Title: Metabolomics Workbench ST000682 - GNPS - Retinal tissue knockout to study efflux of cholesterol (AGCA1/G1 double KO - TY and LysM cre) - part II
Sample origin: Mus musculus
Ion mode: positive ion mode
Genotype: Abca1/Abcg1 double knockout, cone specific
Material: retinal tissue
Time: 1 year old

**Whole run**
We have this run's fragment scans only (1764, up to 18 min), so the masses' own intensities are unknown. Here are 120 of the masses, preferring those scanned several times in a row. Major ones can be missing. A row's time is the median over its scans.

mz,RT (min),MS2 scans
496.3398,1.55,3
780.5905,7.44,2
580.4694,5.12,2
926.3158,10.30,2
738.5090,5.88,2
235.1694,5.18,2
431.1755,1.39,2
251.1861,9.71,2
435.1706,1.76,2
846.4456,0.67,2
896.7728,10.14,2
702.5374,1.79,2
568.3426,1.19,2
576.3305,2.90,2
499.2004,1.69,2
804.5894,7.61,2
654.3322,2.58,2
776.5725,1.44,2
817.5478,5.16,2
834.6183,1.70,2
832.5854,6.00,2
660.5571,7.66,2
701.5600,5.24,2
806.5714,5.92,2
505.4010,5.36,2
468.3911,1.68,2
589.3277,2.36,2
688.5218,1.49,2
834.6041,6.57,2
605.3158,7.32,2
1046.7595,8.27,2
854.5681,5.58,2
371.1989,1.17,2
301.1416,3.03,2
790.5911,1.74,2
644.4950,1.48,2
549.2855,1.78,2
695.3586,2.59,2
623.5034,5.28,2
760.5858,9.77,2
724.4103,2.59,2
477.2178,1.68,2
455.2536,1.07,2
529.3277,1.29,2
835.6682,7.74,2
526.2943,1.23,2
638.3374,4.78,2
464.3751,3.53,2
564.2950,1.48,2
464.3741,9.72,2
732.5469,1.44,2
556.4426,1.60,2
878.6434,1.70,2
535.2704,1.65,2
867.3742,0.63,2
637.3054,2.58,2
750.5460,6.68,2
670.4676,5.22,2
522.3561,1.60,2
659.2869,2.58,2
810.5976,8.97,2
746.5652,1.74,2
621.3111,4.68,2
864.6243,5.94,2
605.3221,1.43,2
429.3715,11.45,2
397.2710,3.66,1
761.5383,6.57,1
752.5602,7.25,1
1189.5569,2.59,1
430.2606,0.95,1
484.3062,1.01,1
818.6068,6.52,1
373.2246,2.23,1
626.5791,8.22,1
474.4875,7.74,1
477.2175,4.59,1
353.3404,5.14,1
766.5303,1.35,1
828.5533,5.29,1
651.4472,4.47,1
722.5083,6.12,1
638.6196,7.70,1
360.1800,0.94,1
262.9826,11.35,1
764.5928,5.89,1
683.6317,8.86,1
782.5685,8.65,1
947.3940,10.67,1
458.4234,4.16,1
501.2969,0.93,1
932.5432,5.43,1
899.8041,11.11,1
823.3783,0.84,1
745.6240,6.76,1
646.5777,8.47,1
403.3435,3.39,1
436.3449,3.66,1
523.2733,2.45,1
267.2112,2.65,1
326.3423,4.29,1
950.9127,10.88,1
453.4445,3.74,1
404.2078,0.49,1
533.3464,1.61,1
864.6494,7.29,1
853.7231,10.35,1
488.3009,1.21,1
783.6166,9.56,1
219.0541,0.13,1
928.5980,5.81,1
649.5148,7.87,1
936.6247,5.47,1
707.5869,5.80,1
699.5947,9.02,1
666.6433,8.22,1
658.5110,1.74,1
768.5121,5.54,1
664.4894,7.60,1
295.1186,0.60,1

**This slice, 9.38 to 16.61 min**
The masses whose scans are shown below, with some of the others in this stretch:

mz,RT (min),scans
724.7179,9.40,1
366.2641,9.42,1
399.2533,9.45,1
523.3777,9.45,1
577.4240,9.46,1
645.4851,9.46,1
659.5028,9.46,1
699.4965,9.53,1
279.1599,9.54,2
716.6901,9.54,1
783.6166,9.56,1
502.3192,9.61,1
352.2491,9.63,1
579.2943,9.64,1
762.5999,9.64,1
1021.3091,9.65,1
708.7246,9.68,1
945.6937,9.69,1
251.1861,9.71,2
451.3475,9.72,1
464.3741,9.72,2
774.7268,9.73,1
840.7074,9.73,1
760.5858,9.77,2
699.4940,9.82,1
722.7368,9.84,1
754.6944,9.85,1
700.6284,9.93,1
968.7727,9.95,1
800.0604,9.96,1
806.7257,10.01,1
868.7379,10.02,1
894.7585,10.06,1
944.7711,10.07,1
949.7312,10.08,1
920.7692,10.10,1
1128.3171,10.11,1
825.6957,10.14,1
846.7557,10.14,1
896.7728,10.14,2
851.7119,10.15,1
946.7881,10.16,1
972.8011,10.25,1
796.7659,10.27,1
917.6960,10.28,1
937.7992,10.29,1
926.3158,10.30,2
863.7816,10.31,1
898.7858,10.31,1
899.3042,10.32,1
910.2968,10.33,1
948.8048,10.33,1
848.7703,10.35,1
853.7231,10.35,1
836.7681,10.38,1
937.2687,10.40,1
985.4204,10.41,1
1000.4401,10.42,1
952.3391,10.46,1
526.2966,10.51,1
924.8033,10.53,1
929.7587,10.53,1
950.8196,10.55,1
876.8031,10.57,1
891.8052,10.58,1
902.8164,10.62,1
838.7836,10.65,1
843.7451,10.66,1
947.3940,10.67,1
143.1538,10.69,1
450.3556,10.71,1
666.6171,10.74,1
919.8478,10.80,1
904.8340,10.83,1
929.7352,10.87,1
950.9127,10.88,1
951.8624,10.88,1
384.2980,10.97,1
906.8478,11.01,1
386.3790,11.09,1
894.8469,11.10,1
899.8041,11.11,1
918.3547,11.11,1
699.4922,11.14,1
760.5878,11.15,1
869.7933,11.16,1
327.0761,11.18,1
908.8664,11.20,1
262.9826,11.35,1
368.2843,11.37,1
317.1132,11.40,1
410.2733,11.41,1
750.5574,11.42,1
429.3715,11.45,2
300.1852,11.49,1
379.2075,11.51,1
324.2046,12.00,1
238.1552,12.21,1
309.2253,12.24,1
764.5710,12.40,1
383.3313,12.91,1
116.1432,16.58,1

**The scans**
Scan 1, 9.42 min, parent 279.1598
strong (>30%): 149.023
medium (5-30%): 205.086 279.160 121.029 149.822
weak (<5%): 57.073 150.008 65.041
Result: Ion C16H23O4+, likely [M+H]+ of C16H22O4; structure open. Estimated probability 0.96. Likely class: Benzene and substituted derivatives.
Peaks:
m/z 121.029 C7H5O2+
m/z 149.023 C8H5O3+
m/z 205.086 C12H13O3+ (C4H10O lost)
m/z 279.160 C16H23O4+ (precursor)
Possible structures for C16H22O4 [M+H]+ (probability):
0.45 Octyl hydrogen phthalate, CCCCCCCCOC(=O)c1ccccc1C(=O)O
0.16 Dibutyl phthalate, CCCCOC(=O)c1ccccc1C(=O)OCCCC
0.04 Diisobutyl phthalate, CC(C)COC(=O)c1ccccc1C(=O)OCC(C)C
0.03 MEHP, CCCCC(CC)COC(=O)c1ccccc1C(=O)O
0.32 none of these

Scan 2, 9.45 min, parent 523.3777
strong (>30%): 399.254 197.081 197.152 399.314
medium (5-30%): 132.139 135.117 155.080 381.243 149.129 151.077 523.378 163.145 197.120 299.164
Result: Fragments with one fitting formula: 135.117 C10H15+, 132.139 C7H18NO+.

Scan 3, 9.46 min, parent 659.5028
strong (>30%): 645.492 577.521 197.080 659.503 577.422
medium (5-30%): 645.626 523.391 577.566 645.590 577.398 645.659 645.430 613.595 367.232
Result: Best ion formula, uncertain: C42H68NaO4+.

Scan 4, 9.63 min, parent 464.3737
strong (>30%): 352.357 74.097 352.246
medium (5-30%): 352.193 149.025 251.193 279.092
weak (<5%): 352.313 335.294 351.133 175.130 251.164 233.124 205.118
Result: Best ion formula, uncertain: C28H50NO4+. This scan alone may not settle the call. Estimated probability 0.76.
Peaks:
m/z 74.097 C4H12N+
m/z 335.294 C22H39O2+
m/z 352.357 C23H46NO+

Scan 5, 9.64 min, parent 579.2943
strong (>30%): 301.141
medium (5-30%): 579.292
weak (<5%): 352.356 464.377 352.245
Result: The ion is C32H44NaO8+. Estimated probability 0.91.
Peaks:
m/z 301.141 C16H22NaO4+
m/z 579.292 C32H44NaO8+ (precursor)

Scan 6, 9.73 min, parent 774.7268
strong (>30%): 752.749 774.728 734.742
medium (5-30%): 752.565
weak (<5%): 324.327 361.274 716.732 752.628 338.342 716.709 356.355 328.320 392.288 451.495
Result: Best ion formula, uncertain: C48H97NNaO4+. Another ion of the same compound would help confirm this. Some main peaks are unassigned, so the spectrum may be mixed.

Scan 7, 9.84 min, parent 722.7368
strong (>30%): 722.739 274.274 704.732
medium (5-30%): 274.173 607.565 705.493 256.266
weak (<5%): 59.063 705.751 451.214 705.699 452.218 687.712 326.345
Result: Tentatively the lipid Cer 47:0;O2 (C47H95NO3, [M+H]+). Estimated probability 0.58.
Peaks:
m/z 274.274 C16H36NO2+
m/z 704.732 C47H94NO2+ (H2O lost)
m/z 722.739 C47H96NO3+ (precursor)

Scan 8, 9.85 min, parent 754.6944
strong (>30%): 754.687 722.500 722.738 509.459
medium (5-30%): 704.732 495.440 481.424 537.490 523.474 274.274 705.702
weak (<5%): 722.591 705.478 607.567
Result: Level 3: TG 43:0 | C46H88O6 | [M+NH4]+.
Peaks:
m/z 274.274 C16H36NO2+
m/z 481.424 C30H57O4+
m/z 495.440 C31H59O4+
m/z 509.459 C32H61O4+
m/z 523.474 C33H63O4+
m/z 537.490 C34H65O4+
m/z 607.567 C39H75O4+
m/z 754.687 C46H92NO6+ (precursor)

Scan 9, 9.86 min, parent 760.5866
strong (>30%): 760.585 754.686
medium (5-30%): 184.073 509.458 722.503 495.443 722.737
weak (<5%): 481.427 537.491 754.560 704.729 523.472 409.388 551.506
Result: phosphatidylcholine; PC 34:1; C42H82NO8P; [M+H]+.
Peaks:
m/z 184.073 C5H15NO4P+
m/z 481.427 C30H57O4+
m/z 495.443 C31H59O4+
m/z 509.458 C32H61O4+
m/z 523.472 C33H63O4+
m/z 537.491 C34H65O4+
m/z 760.585 C42H83NO8P+ (precursor)

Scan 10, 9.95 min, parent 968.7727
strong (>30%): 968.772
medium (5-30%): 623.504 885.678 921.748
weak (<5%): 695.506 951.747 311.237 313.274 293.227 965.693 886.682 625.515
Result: Level 3: TG 60:12 | C63H98O6 | [M+NH4]+. Sum composition; the individual chains are not resolved.
Peaks:
m/z 311.237 C22H31O+
m/z 313.274 C19H37O3+
m/z 623.504 C41H67O4+
m/z 695.506 C47H67O4+
m/z 951.747 C63H99O6+ (NH3 lost)
m/z 968.772 C63H102NO6+ (precursor)

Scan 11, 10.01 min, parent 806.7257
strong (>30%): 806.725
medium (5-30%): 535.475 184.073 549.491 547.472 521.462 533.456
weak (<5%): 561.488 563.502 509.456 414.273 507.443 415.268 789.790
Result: [M+NH4]+ of TG 47:2, C50H92O6 (rule-based lipid annotation).
Peaks:
m/z 507.443 C32H59O4+
m/z 509.456 C32H61O4+
m/z 533.456 C34H61O4+
m/z 535.475 C34H63O4+
m/z 547.472 C35H63O4+
m/z 549.491 C35H65O4+
m/z 561.488 C36H65O4+
m/z 563.502 C36H67O4+
m/z 806.725 C50H96NO6+ (precursor)

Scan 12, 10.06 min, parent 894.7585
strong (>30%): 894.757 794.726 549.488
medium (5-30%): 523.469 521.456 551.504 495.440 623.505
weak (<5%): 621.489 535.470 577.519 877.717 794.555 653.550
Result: The ion is C57H100NO6+. Estimated probability 0.98. Likely class: Glycerolipids.
Peaks:
m/z 495.440 C31H59O4+
m/z 521.456 C33H61O4+
m/z 523.469 C33H63O4+
m/z 535.470 C34H63O4+
m/z 549.488 C35H65O4+
m/z 551.504 C35H67O4+
m/z 577.519 C37H69O4+
m/z 621.489 C41H65O4+
m/z 623.505 C41H67O4+
m/z 794.726 C49H96NO6+
m/z 894.757 C57H100NO6+ (precursor)

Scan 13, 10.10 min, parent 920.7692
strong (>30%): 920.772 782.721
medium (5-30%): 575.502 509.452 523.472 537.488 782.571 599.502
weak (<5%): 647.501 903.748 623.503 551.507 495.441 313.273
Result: The ion is C59H102NO6+. Estimated probability 0.94. Likely class: Glycerolipids.
Peaks:
m/z 313.273 C19H37O3+
m/z 495.441 C31H59O4+
m/z 523.472 C33H63O4+
m/z 537.488 C34H65O4+
m/z 575.502 C37H67O4+
m/z 599.502 C39H67O4+
m/z 623.503 C41H67O4+
m/z 647.501 C43H67O4+
m/z 903.748 C59H99O6+ (NH3 lost)
m/z 920.772 C59H102NO6+ (precursor)

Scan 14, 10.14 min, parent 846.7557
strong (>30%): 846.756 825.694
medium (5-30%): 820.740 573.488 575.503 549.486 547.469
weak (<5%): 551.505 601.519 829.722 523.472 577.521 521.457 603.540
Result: The ion is C53H100NO6+. Estimated probability 1.00. Likely class: Glycerolipids.
Peaks:
m/z 523.472 C33H63O4+
m/z 547.469 C35H63O4+
m/z 549.486 C35H65O4+
m/z 551.505 C35H67O4+
m/z 573.488 C37H65O4+
m/z 575.503 C37H67O4+
m/z 577.521 C37H69O4+
m/z 601.519 C39H69O4+
m/z 820.740 C51H98NO6+ (C2H2 lost)
m/z 829.722 C53H97O6+ (NH3 lost)
m/z 846.756 C53H100NO6+ (precursor)

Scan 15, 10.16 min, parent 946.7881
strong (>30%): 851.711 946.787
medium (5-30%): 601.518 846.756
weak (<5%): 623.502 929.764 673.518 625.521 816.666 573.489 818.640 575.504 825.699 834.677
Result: Best ion formula, uncertain: C61H104NO6+.
Peaks:
m/z 601.518 C39H69O4+
m/z 846.756 C53H100NO6+
m/z 851.711 C55H95O6+ (C6H9N lost)
m/z 946.787 C61H104NO6+ (precursor)

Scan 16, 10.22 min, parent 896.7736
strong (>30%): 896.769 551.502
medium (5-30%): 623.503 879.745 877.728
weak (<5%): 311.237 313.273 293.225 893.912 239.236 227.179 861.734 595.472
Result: Lipid: TG 54:6 (C57H98O6, [M+NH4]+).
Peaks:
m/z 293.225 C22H29+
m/z 311.237 C22H31O+
m/z 313.273 C19H37O3+
m/z 551.502 C35H67O4+
m/z 623.503 C41H67O4+
m/z 879.745 C57H99O6+ (NH3 lost)
m/z 896.769 C57H102NO6+ (precursor)

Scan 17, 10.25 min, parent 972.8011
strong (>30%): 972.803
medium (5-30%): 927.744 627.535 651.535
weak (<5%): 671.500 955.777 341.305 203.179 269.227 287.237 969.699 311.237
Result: triacylglycerol; TG 60:10; C63H102O6; [M+NH4]+.
Peaks:
m/z 341.305 C21H41O3+
m/z 627.535 C41H71O4+
m/z 651.535 C43H71O4+
m/z 671.500 C45H67O4+
m/z 927.744 C61H99O6+ (C2H7N lost)
m/z 955.777 C63H103O6+ (NH3 lost)
m/z 972.803 C63H106NO6+ (precursor)

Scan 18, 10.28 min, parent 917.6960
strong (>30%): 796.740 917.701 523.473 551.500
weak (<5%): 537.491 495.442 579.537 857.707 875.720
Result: Best ion formula, uncertain: C57H98KO6+. Another ion of the same compound would help confirm this. Estimated probability 0.73.
Peaks:
m/z 523.473 C33H63O4+
m/z 537.491 C34H65O4+
m/z 551.500 C35H67O4+
m/z 917.701 C57H98KO6+ (precursor)

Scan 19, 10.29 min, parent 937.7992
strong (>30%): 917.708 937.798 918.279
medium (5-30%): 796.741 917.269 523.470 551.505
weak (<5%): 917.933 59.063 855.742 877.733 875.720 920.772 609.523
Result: The ion is C59H105N2O6+. Another ion of the same compound would help confirm this. Some main peaks are unassigned, so the spectrum may be mixed.

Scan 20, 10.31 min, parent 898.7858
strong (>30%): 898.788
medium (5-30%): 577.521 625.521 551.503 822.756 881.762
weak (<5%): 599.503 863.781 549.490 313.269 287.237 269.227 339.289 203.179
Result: The ion is C57H104NO6+. Estimated probability 1.00. Likely class: Glycerolipids.
Peaks:
m/z 203.179 C15H23+
m/z 269.227 C20H29+
m/z 287.237 C20H31O+
m/z 339.289 C21H39O3+
m/z 551.503 C35H67O4+
m/z 599.503 C39H67O4+
m/z 625.521 C41H69O4+
m/z 822.756 C51H100NO6+ (C6H4 lost)
m/z 881.762 C57H101O6+ (NH3 lost)
m/z 898.788 C57H104NO6+ (precursor)

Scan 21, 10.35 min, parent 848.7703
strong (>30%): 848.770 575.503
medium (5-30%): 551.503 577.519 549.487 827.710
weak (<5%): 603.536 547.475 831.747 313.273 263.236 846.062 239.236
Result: [M+NH4]+ of TG 50:2, C53H98O6 (rule-based lipid annotation). Only the total of carbons and double bonds is known.
Peaks:
m/z 549.487 C35H65O4+
m/z 551.503 C35H67O4+
m/z 575.503 C37H67O4+
m/z 577.519 C37H69O4+
m/z 603.536 C39H71O4+
m/z 848.770 C53H102NO6+ (precursor)

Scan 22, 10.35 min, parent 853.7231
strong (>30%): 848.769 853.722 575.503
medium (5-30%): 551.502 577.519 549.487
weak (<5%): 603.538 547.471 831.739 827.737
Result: Elutes with scan 21, and the two masses fit one molecule, C53H98O6, as [M+NH4]+ there and [M+Na]+ here. So this ion is probably C53H98NaO6+.

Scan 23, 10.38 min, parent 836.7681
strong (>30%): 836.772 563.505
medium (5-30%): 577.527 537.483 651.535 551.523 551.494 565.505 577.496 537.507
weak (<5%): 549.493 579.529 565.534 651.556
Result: Best ion formula, uncertain: C52H102NO6+.

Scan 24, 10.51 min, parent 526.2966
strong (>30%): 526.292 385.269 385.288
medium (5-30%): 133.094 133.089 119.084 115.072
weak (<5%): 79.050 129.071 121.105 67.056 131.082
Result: Best ion formula, uncertain: C27H45NO7P+.

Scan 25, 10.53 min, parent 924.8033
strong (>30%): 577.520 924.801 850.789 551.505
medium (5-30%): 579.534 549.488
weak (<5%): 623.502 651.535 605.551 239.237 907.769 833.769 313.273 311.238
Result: The ion is C59H106NO6+. Estimated probability 0.99. Likely class: Glycerolipids.
Peaks:
m/z 549.488 C35H65O4+
m/z 551.505 C35H67O4+
m/z 577.520 C37H69O4+
m/z 579.534 C37H71O4+
m/z 924.801 C59H106NO6+ (precursor)

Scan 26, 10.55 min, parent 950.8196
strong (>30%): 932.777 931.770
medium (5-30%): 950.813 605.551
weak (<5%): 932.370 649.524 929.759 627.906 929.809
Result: Ion C61H108NO6+, likely [M+NH4]+ of C61H104O6; structure open. Estimated probability 0.92. Likely class: Glycerolipids.
Peaks:
m/z 605.551 C39H73O4+
m/z 932.777 C61H104O6+•
m/z 950.813 C61H108NO6+ (precursor)

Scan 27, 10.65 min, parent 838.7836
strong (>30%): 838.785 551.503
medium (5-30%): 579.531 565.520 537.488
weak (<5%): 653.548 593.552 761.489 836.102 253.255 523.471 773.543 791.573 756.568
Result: [M+NH4]+ of TG 49:0, C52H100O6 (rule-based lipid annotation).
Peaks:
m/z 537.488 C34H65O4+
m/z 551.503 C35H67O4+
m/z 565.520 C36H69O4+
m/z 579.531 C37H71O4+
m/z 838.785 C52H104NO6+ (precursor)

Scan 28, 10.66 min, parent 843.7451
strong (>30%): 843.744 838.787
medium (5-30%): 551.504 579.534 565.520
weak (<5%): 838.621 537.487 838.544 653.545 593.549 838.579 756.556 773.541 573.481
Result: Comes out with scan 27, and the two masses fit one molecule, C52H100O6, as [M+NH4]+ there and [M+Na]+ here. The ion is then C52H100NaO6+.

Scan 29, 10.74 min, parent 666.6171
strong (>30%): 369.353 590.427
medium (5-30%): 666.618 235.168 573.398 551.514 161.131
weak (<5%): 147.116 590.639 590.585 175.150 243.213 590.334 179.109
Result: Lipid: CE 18:2 (C45H76O2, [M+NH4]+). Double-bond position and branching are not determined.
Peaks:
m/z 147.116 C11H15+
m/z 235.168 C15H23O2+
m/z 369.353 C27H45+
m/z 666.618 C45H80NO2+ (precursor)

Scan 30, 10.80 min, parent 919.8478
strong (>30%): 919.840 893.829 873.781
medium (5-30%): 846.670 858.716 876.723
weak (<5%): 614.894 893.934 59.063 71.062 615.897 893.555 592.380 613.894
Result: The ion is C57H111N2O6+. Another ion of the same compound would help confirm this. Estimated probability 0.91.
Peaks:
m/z 873.781 C55H103NO6+•
m/z 893.829 C55H109N2O6+ (C2H2 lost)
m/z 919.840 C57H111N2O6+ (precursor)

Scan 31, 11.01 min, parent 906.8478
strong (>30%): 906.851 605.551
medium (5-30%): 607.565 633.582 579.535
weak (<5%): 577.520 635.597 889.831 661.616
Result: [M+NH4]+ of TG 54:1, C57H108O6 (rule-based lipid annotation).
Peaks:
m/z 577.520 C37H69O4+
m/z 579.535 C37H71O4+
m/z 605.551 C39H73O4+
m/z 607.565 C39H75O4+
m/z 633.582 C41H77O4+
m/z 635.597 C41H79O4+
m/z 906.851 C57H112NO6+ (precursor)

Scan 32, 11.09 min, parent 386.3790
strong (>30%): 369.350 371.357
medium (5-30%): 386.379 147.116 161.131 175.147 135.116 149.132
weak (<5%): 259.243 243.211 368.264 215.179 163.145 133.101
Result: The ion is C27H48N+. Estimated probability 1.00. Likely class: Steroids and steroid derivatives.
Peaks:
m/z 135.116 C10H15+
m/z 147.116 C11H15+
m/z 149.132 C11H17+
m/z 175.147 C13H19+
m/z 369.350 C27H45+ (NH3 lost)
m/z 386.379 C27H48N+ (precursor)

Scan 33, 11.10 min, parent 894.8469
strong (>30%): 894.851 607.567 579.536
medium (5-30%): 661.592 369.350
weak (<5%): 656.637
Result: Lipid: TG 53:0 (C56H108O6, [M+NH4]+). Sum composition; the individual chains are not resolved.
Peaks:
m/z 369.350 C27H45+
m/z 579.536 C37H71O4+
m/z 607.567 C39H75O4+
m/z 894.851 C56H112NO6+ (precursor)

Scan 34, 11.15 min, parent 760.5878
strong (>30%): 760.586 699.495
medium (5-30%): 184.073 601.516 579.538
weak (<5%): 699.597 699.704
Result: Best ion formula, uncertain: C42H83NO8P+.

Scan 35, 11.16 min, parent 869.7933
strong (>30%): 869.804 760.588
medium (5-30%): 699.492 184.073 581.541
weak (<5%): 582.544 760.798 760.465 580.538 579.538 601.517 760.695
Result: The ion is C55H106NaO5+. Another ion of the same compound would help confirm this.

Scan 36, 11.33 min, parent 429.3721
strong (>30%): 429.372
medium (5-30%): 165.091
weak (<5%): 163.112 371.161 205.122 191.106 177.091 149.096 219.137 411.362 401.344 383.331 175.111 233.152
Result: The ion is C29H49O2+. Estimated probability 0.98. Likely class: Prenol lipids.
Peaks:
m/z 149.096 C10H13O+
m/z 163.112 C11H15O+
m/z 165.091 C10H13O2+
m/z 175.111 C12H15O+
m/z 177.091 C11H13O2+
m/z 191.106 C12H15O2+
m/z 205.122 C13H17O2+
m/z 219.137 C14H19O2+
m/z 383.331 C27H43O+ (C2H6O lost)
m/z 401.344 C27H45O2+ (C2H4 lost)
m/z 411.362 C29H47O+ (H2O lost)
m/z 429.372 C29H49O2+ (precursor)
Possible structures for C29H48O2 [M+H]+ (probability):
0.26 Cc1c(C)c2c(c(C)c1O)CCC(C)(C=CCC(C)CCCC(C)CCCC(C)C)O2
0.74 none of these

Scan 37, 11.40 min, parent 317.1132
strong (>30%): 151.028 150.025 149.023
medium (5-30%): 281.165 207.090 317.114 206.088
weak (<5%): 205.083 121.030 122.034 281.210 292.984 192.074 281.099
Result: The ion is C16H22KO4+. Some main peaks are unassigned, so the spectrum may be mixed.

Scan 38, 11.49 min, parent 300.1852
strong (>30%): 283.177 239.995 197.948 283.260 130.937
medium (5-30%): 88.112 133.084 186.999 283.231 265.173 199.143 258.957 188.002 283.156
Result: Fragments with one fitting formula: 88.112 C5H14N+.

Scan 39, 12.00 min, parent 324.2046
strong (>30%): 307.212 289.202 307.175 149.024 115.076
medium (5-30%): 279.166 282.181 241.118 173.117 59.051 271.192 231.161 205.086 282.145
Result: Fragments with one fitting formula: 115.076 C6H11O2+.

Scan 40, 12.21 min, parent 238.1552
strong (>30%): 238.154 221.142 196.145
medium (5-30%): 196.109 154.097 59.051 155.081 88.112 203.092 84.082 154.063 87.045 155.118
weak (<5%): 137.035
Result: Mass differences fit C2H2O to 196.145, C3H6 to 196.109. Fragments with one fitting formula: 154.097 C7H12N3O+, 88.112 C5H14N+, 84.082 C5H10N+.

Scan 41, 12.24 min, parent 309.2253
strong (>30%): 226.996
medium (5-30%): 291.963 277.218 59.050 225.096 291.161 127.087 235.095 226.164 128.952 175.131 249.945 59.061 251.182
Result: Fragments with one fitting formula: 59.061 C2H7N2+, 59.050 C3H7O+.

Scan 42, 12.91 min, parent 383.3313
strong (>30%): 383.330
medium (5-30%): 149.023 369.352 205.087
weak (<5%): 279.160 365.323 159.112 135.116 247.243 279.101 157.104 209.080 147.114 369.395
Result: No confident match or formula.

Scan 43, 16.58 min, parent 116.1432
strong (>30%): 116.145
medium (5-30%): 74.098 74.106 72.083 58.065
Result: The ion is C7H18N+. This scan alone may not settle the call.

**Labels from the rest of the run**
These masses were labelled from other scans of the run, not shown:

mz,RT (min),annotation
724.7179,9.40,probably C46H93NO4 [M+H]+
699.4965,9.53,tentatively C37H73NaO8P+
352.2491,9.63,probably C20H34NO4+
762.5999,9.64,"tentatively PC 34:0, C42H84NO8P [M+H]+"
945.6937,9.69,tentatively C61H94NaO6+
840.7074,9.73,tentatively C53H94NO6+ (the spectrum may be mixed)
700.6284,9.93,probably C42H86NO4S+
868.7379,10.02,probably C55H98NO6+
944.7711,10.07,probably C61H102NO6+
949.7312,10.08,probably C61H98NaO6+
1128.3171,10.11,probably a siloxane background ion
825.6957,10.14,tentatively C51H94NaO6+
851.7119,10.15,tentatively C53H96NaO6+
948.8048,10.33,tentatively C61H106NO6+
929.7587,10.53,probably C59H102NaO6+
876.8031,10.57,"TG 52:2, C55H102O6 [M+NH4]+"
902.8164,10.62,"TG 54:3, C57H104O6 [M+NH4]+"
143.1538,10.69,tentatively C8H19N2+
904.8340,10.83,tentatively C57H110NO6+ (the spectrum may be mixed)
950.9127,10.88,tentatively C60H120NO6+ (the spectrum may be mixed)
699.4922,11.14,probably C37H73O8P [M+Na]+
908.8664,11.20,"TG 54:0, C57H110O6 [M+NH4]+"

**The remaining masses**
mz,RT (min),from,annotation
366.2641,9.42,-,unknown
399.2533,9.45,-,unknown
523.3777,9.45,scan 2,unknown
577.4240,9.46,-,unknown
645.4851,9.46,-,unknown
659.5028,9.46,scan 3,tentatively C42H68NaO4+
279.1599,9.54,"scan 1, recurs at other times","probably C16H22O4 [M+H]+ (perhaps background, or a peak's tail)"
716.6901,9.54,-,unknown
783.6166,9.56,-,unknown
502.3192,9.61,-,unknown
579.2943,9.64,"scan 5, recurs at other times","C32H44NaO8+ (perhaps background, or a peak's tail)"
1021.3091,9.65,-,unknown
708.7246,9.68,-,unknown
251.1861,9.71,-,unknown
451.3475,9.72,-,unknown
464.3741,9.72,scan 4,tentatively C28H50NO4+
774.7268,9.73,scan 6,tentatively C48H97NNaO4+ (the spectrum may be mixed)
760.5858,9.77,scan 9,"PC 34:1, C42H82NO8P [M+H]+"
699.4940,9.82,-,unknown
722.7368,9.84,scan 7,"tentatively Cer 47:0;O2, C47H95NO3 [M+H]+"
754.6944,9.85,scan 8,"TG 43:0, C46H88O6 [M+NH4]+"
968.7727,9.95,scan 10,"TG 60:12, C63H98O6 [M+NH4]+"
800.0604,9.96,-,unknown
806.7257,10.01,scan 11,"TG 47:2, C50H92O6 [M+NH4]+"
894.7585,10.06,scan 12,C57H100NO6+
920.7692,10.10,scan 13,C59H102NO6+
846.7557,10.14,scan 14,C53H100NO6+
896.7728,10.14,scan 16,"TG 54:6, C57H98O6 [M+NH4]+"
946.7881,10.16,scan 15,tentatively C61H104NO6+
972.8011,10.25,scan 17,"TG 60:10, C63H102O6 [M+NH4]+"
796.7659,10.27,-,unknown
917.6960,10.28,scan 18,tentatively C57H98KO6+
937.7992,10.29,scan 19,probably C59H105N2O6+ (the spectrum may be mixed)
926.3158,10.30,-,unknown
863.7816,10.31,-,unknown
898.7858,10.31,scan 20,C57H104NO6+
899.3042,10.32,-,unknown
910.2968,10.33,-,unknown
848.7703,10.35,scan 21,"TG 50:2, C53H98O6 [M+NH4]+"
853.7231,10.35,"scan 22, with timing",probably [M+Na]+ of the molecule that gives 848.7703 (TG 50:2)
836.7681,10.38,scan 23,tentatively C52H102NO6+
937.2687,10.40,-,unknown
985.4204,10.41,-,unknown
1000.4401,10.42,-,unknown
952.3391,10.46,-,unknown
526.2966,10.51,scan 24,tentatively C27H45NO7P+
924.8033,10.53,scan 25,C59H106NO6+
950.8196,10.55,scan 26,probably C61H104O6 [M+NH4]+
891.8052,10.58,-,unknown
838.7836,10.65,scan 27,"TG 49:0, C52H100O6 [M+NH4]+"
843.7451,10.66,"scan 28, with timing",probably [M+Na]+ of the molecule that gives 838.7836 (TG 49:0)
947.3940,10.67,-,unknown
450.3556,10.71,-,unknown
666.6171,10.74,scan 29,"CE 18:2, C45H76O2 [M+NH4]+"
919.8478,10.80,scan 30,probably C57H111N2O6+
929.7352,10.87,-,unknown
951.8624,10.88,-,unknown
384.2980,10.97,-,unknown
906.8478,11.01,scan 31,"TG 54:1, C57H108O6 [M+NH4]+"
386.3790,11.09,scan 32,C27H48N+
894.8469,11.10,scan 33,"TG 53:0, C56H108O6 [M+NH4]+"
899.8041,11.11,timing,probably [M+Na]+ of the molecule that gives 894.8469 (TG 53:0)
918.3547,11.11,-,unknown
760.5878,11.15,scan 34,tentatively C42H83NO8P+
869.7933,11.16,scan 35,probably C55H106NaO5+
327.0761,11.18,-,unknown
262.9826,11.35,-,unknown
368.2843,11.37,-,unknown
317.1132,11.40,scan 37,probably C16H22KO4+ (the spectrum may be mixed)
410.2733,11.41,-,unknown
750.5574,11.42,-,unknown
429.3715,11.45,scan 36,C29H49O2+
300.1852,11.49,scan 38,unknown
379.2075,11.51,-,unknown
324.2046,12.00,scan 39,unknown
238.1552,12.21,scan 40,unknown
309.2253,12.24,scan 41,unknown
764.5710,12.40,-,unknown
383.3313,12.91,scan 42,unknown
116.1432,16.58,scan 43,probably C7H18N+

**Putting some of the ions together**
- At 10.35 min, 2 masses probably come from one molecule, TG 50:2 (C53H98O6): 848.7703 [M+NH4]+ and 853.7231 [M+Na]+.
- At 10.65 min, 2 masses probably come from one molecule, TG 49:0 (C52H100O6): 838.7836 [M+NH4]+ and 843.7451 [M+Na]+.
- At 11.10 min, 2 masses probably come from one molecule, TG 53:0 (C56H108O6): 894.8469 [M+NH4]+ and 899.8041 [M+Na]+.